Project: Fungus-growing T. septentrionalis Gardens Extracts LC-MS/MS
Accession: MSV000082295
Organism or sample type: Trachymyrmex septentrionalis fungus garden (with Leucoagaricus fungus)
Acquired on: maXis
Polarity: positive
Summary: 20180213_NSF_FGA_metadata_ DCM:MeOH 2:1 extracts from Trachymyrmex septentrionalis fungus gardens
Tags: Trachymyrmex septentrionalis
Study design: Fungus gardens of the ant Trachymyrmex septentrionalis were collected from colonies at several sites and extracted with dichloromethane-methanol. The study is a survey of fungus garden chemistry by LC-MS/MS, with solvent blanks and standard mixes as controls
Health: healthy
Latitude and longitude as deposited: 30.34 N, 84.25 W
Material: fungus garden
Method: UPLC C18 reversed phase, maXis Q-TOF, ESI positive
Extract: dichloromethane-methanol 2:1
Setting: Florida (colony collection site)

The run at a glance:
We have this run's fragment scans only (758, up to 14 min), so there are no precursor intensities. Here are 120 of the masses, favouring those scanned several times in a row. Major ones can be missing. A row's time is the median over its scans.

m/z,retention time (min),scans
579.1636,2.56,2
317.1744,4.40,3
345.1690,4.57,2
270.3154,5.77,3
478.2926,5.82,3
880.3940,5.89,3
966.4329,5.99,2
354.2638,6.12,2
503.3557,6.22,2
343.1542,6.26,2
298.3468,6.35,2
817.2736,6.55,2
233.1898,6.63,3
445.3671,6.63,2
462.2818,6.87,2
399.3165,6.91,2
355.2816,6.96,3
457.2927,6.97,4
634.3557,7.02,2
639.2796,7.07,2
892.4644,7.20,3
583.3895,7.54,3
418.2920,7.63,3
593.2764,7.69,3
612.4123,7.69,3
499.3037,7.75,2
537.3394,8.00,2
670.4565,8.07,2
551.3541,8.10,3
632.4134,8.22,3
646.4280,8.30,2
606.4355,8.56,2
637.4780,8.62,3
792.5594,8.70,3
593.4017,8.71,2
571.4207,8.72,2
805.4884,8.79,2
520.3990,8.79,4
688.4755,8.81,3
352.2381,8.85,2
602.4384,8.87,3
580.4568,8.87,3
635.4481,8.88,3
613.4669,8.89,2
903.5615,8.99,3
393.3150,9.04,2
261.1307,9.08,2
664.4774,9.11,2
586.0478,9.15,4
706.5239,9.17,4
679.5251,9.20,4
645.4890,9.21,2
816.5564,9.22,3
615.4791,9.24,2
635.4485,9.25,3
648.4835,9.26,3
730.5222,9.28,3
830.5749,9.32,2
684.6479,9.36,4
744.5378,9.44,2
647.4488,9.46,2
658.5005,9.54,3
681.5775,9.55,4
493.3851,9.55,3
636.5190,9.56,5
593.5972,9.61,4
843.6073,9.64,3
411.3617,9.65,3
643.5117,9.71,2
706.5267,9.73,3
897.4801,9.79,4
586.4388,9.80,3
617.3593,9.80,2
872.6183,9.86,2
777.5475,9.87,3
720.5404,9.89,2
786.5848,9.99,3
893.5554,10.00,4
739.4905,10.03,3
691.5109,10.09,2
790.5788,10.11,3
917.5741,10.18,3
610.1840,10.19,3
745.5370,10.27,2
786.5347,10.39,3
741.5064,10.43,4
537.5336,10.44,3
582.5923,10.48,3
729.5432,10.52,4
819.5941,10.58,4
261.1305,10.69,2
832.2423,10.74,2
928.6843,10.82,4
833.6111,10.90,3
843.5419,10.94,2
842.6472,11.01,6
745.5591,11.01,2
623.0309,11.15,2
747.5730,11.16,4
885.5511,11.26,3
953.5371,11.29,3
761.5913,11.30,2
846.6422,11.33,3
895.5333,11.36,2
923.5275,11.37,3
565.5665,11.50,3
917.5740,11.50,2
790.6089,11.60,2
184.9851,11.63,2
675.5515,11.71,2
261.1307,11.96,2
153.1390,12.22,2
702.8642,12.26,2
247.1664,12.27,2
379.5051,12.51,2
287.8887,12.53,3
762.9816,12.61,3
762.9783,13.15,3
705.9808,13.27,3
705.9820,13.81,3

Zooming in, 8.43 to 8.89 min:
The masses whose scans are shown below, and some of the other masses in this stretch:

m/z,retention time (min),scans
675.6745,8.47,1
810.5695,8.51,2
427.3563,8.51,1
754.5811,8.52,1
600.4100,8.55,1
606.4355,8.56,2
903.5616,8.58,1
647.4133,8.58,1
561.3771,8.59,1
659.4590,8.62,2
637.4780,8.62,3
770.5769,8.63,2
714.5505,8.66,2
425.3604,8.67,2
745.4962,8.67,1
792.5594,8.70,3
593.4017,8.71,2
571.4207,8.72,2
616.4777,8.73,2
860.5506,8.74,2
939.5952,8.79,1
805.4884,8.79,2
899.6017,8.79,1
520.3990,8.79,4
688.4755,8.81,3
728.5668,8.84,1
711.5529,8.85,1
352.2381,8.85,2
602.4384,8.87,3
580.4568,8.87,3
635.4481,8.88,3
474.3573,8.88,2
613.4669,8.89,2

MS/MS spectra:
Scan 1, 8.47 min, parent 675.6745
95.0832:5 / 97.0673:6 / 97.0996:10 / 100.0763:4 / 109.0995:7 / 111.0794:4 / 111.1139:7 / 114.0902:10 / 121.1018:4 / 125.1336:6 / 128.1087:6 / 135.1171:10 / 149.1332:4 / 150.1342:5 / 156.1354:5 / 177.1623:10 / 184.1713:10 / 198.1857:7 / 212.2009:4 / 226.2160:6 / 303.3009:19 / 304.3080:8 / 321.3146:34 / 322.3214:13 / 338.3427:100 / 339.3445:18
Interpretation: Ion formula C44H87N2O2+; adduct and structure open. Class: Fatty Acyls.
Peaks: 338.3427 C22H44NO+ | 321.3146 C22H41O+ | 303.3009 C17H39N2O2+ | 226.2160 C14H28NO+ | 212.2009 C13H26NO+ | 198.1857 C12H24NO+ | 149.1332 C11H17+ | 135.1171 C10H15+ | 125.1336 C9H17+ | 121.1018 C9H13+ | 114.0902 C6H12NO+ | 111.0794 C7H11O+ | 100.0763 C5H10NO+

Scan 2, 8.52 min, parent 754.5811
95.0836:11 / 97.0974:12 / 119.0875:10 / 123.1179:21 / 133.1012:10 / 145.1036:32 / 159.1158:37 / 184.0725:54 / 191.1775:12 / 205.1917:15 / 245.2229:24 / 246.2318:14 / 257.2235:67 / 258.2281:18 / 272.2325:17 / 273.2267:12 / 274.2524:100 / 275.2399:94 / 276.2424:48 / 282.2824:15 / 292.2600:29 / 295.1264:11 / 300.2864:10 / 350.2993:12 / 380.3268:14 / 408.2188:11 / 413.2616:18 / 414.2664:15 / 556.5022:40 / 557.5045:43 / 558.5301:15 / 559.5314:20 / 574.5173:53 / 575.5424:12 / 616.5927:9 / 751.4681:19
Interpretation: Precursor loses C6H12O6 to 574.5173. Fragments with one fitting formula: 133.1012 C10H13+, 123.1179 C9H15+. No confident formula. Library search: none.

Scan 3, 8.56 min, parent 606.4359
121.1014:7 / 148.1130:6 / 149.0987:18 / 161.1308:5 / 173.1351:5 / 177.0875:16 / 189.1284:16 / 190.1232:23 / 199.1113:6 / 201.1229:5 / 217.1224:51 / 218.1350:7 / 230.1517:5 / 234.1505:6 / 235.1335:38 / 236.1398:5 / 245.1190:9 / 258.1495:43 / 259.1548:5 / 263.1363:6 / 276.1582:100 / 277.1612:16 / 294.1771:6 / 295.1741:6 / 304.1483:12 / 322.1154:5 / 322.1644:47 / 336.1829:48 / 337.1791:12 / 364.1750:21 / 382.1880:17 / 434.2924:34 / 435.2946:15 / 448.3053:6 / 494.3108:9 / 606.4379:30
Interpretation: Fragments with one fitting formula: 148.1130 C10H14N+, 121.1014 C9H13+. No confident formula. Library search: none.

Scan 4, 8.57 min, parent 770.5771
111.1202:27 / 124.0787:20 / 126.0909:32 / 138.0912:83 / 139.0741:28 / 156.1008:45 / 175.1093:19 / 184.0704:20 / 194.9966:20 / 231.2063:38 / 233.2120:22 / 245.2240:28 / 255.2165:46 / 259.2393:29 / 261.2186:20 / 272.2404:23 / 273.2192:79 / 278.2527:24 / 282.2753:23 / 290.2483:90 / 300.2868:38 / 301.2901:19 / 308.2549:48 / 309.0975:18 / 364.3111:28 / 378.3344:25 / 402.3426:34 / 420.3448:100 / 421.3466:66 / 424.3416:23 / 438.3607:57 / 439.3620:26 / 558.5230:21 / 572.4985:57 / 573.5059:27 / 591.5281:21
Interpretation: Best ion formula, uncertain: C43H80NO10+.
Peaks: 558.5230 C37H68NO2+ | 438.3607 C26H48NO4+ | 424.3416 C25H46NO4+ | 421.3466 C30H45O+ | 378.3344 C24H44NO2+ | 364.3111 C27H40+• | 309.0975 C15H17O7+ | 290.2483 C19H32NO+ | 233.2120 C13H29O3+ | 156.1008 C8H14NO2+ | 138.0912 C8H12NO+ | 126.0909 C7H12NO+

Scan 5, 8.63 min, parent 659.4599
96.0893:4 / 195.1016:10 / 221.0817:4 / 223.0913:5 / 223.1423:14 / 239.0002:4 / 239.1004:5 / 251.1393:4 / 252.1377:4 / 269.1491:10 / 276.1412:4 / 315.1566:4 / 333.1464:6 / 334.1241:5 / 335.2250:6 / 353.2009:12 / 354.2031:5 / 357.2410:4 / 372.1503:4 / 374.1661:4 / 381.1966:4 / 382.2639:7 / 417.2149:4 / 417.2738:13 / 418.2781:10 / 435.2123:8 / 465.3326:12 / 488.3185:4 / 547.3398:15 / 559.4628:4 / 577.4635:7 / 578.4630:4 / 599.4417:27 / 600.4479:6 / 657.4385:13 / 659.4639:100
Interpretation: Best ion formula, uncertain: C36H64N2NaO7+. The call may need more than this one scan.
Peaks: 659.4639 C36H64N2NaO7+ precursor | 559.4628 C35H61NO4+• | 547.3398 C28H48N2NaO7+ | 435.2123 C20H32N2NaO7+ | 417.2149 C21H32NNaO6+• | 335.2250 C23H29NO+• | 276.1412 C10H23NNaO6+ | 239.1004 C9H16N2NaO4+ | 223.1423 C10H20N2NaO2+ | 223.0913 C7H15N2O6+ | 221.0817 C12H13O4+ | 195.1016 C11H15O3+

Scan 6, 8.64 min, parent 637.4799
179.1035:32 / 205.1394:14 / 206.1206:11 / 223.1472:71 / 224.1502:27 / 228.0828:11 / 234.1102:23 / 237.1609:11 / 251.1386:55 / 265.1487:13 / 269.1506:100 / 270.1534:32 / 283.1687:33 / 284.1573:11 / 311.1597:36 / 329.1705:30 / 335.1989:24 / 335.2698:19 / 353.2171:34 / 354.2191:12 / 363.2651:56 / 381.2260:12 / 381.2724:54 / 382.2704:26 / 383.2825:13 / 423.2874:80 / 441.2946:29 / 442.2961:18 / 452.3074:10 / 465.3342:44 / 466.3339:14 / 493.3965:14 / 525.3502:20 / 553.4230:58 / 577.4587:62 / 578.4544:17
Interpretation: Precursor loses C2H4O2 to 577.4587. Tentative formulas, best first: C36H65N2O7+ 0.10. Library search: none.

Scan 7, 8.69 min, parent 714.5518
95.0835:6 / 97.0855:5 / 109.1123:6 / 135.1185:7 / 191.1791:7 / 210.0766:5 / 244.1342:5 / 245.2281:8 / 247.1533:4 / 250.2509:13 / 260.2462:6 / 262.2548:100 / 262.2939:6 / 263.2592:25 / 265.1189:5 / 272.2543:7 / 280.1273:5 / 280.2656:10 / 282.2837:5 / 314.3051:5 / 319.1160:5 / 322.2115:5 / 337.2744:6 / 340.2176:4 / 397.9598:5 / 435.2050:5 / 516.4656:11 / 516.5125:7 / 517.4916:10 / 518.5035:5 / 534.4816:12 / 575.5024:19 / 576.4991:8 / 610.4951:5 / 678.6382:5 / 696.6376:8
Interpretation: Likely the lipid HexCer 34:2;O3 (C40H75NO9, [M+H]+).
Peaks: 576.4991 C36H66NO4+ | 575.5024 C37H67O4+ | 534.4816 C38H62O+• | 516.5125 C35H66NO+ | 516.4656 C30H62NO5+ | 337.2744 C21H37O3+ | 319.1160 C17H19O6+ | 314.3051 C19H40NO2+ | 280.2656 C18H34NO+ | 262.2548 C18H32N+ | 247.1533 C12H23O5+ | 245.2281 C18H29+ | 244.1342 C15H18NO2+ | 210.0766 C10H12NO4+ | 191.1791 C14H23+

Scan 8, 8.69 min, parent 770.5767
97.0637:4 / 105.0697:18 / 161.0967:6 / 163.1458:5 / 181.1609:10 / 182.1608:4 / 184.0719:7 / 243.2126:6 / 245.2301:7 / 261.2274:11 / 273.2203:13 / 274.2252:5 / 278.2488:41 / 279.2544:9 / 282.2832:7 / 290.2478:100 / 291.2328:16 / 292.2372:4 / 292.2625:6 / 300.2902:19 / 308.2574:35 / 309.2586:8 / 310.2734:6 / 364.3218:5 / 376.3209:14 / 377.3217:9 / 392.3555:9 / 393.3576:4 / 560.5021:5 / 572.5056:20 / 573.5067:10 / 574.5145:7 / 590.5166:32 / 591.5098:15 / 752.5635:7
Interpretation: Likely the lipid HexCer 37:3;O4 (C43H79NO10, [M+H]+).
Peaks: 752.5635 C43H78NO9+ (loss of H2O) | 591.5098 C41H67O2+ | 590.5166 C37H68NO4+ | 572.5056 C37H66NO3+ | 560.5021 C36H66NO3+ | 392.3555 C25H46NO2+ | 377.3217 C28H41+ | 376.3209 C24H42NO2+ | 364.3218 C23H42NO2+ | 310.2734 C19H36NO2+ | 308.2574 C19H34NO2+ | 300.2902 C18H38NO2+ | 292.2625 C19H34NO+ | 291.2328 C19H31O2+ | 290.2478 C19H32NO+ | 278.2488 C18H32NO+ | 273.2203 C19H29O+ | 243.2126 C18H27+ | 161.0967 C11H13O+ | 105.0697 C8H9+ | 97.0637 C6H9O+

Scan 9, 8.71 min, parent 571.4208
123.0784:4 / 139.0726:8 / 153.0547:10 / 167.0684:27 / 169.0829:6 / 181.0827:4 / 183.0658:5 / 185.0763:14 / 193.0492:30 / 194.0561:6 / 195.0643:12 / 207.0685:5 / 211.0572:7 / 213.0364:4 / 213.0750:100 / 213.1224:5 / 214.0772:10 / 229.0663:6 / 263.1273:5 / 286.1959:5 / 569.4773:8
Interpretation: Best ion formula, uncertain: C32H59O8+.
Peaks: 263.1273 C15H19O4+ | 213.0750 C10H13O5+ | 195.0643 C10H11O4+ | 193.0492 C10H9O4+ | 183.0658 C9H11O4+ | 153.0547 C8H9O3+

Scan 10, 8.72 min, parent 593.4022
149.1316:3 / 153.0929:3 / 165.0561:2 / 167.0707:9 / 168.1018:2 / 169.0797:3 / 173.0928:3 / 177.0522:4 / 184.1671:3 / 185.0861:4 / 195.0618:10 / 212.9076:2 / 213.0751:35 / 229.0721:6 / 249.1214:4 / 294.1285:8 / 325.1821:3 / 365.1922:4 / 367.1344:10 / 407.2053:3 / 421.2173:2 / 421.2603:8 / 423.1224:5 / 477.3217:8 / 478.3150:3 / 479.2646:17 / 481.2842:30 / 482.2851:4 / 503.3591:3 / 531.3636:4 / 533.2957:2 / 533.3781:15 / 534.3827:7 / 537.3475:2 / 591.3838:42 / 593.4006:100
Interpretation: Likely formula C32H58O8 ([M+Na]+, ion C32H58NaO8+).
Peaks: 593.4006 C32H58NaO8+ precursor | 533.3781 C30H54NaO6+ (loss of C2H4O2) | 531.3636 C30H52NaO6+ (loss of C2H6O2) | 479.2646 C24H40NaO8+ | 477.3217 C26H46NaO6+ | 421.2173 C21H34NaO7+ | 407.2053 C20H32NaO7+ | 367.1344 C16H24NaO8+ | 365.1922 C18H30NaO6+ | 325.1821 C21H25O3+ | 229.0721 C10H13O6+ | 195.0618 C8H12NaO4+ | 177.0522 C8H10NaO3+ | 173.0928 C10H14NaO+ | 167.0707 C9H11O3+ | 149.1316 C11H17+
Candidates for C32H58O8 [M+Na]+, with the chance of each: tris(2-ethylhexyl) 2-acetyloxypropane-1,2,3-tricarboxylate, CCCCC(CC)COC(=O)CC(CC(=O)OCC(CC)CCCC)(OC(C)=O)C(=O)OCC(CC)CCCC: 48% | CC(=O)OC(CC(=O)OCCCCCC(C)C)(CC(=O)OCCCCCC(C)C)C(=O)OCCCCCC(C)C: 3% | something else: 49%

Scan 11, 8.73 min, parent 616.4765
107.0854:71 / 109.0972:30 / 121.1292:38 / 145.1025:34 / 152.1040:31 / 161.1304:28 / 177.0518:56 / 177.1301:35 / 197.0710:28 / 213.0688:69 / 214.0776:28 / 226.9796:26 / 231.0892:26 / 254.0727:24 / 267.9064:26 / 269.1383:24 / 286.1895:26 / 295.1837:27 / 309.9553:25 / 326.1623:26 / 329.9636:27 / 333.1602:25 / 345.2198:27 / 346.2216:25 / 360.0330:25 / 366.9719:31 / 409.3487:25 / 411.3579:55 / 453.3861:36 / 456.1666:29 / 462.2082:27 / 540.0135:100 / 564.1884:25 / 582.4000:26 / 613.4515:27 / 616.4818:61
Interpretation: Fragments with one fitting formula: 145.1025 C11H13+, 107.0854 C8H11+. No confident formula. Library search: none.

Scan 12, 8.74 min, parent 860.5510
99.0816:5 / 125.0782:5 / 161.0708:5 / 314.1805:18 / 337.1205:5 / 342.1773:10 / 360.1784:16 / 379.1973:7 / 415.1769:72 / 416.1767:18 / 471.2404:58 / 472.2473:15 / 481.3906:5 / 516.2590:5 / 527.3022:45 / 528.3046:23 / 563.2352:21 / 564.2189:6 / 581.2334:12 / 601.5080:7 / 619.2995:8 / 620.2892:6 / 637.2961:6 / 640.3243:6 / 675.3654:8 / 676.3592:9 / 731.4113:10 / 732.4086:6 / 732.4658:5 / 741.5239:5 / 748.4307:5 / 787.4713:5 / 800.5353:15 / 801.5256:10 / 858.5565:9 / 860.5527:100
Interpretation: Precursor loses C2H4O2 to 800.5353. Fragments with one fitting formula: 99.0816 C6H11O+. No confident formula. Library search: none.

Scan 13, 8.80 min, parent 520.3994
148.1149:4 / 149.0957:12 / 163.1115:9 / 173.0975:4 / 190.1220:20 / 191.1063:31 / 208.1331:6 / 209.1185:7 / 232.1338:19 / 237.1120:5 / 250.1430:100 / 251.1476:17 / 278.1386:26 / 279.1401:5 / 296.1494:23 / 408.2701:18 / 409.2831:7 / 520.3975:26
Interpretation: Tentative formulas, best first: C31H54NO5+ 0.78. Assuming C31H54NO5+: assigned product ions: 296.1494 C15H22NO5+, 278.1386 C15H20NO4+, 250.1430 C14H20NO3+, 237.1120 C13H17O4+, 232.1338 C14H18NO2+, 209.1185 C12H17O3+, 208.1331 C12H18NO2+, 191.1063 C12H15O2+, 190.1220 C12H16NO+, 173.0975 C12H13O+, 163.1115 C11H15O+, 149.0957 C10H13O+. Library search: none.

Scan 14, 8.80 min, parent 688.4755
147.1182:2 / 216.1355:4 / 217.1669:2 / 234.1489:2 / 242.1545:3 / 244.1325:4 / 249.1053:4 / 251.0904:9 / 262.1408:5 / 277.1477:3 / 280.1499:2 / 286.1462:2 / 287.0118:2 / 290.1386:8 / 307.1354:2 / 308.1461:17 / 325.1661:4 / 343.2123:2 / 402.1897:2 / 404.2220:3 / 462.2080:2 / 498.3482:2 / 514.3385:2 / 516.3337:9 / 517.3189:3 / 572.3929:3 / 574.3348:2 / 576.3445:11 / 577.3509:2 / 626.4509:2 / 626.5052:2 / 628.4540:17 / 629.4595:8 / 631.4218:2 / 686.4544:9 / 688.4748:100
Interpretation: Precursor loses C2H4O2 to 628.4540. Fragments with one fitting formula: 147.1182 C11H15+. No confident formula. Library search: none.

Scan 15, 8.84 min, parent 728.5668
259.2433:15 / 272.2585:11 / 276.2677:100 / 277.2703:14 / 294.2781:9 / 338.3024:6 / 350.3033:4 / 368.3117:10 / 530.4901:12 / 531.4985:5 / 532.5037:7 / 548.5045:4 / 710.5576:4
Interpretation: [M+H]+ of HexCer 35:2;O3, C41H77NO9.
Peaks: 710.5576 C41H76NO8+ (loss of H2O) | 548.5045 C35H66NO3+ | 531.4985 C32H67O5+ | 350.3033 C22H40NO2+ | 294.2781 C19H36NO+ | 276.2677 C19H34N+ | 272.2585 C16H34NO2+ | 259.2433 C19H31+

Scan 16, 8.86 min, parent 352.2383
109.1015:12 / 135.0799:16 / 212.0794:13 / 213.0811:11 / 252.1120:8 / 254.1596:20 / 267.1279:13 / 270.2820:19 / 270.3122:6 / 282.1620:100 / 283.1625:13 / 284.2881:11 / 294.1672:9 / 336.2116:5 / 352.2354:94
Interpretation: [M+H]+ of C22H29N3O; a weak lead is CCC(C)(C)c1cc(-n2nc3ccccc3n2)c(O)c(C(C)(C)CC)c1 or something close to it. Class: Azoles. A better scan would help confirm this.
Peaks: 352.2354 C22H30N3O+ precursor | 282.1620 C17H20N3O+ (loss of C5H10) | 252.1120 C15H14N3O+ | 135.0799 C9H11O+ | 109.1015 C8H13+
Candidates for C22H29N3O [M+H]+, with the chance of each: CCC(C)(C)c1cc(-n2nc3ccccc3n2)c(O)c(C(C)(C)CC)c1: 30% | something else: 70%

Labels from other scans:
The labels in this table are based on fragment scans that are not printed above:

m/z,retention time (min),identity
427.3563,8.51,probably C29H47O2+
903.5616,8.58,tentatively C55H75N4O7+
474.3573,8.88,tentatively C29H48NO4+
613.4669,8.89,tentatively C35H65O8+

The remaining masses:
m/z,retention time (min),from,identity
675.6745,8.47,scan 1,C44H87N2O2+
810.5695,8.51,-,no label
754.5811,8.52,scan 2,no label
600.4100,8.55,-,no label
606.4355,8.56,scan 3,no label
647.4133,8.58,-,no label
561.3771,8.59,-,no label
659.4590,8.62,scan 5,tentatively C36H64N2NaO7+
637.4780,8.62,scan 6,no label
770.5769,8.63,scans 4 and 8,"likely HexCer 37:3;O4, C43H79NO10 [M+H]+"
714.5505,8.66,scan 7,"likely HexCer 34:2;O3, C40H75NO9 [M+H]+"
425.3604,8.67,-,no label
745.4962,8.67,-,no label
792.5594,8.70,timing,probably [M+Na]+ of the molecule that gives 770.5769 (likely HexCer 37:3;O4)
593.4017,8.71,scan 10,probably C32H58O8 [M+Na]+
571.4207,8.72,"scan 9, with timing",probably [M+H]+ of the molecule that gives 593.4017 (C32H58O8)
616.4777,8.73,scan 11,no label
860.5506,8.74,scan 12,no label
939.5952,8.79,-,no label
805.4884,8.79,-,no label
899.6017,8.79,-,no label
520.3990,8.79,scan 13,no label
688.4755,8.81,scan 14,no label
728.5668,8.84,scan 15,"HexCer 35:2;O3, C41H77NO9 [M+H]+"
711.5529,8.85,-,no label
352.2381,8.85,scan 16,"tentatively CCC(C)(C)c1cc(-n2nc3ccccc3n2)c(O)c(C(C)(C)CC)c1 or an isomer, C22H29N3O [M+H]+, usually a lab contaminant"
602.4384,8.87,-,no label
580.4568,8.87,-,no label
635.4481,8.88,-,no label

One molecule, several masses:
- At 8.63 min, 2 masses probably come from one molecule, likely HexCer 37:3;O4 (C43H79NO10): 770.5769 [M+H]+ and 792.5594 [M+Na]+.
- At 8.71 min, 2 masses probably come from one molecule, C32H58O8: 593.4017 [M+Na]+ and 571.4207 [M+H]+.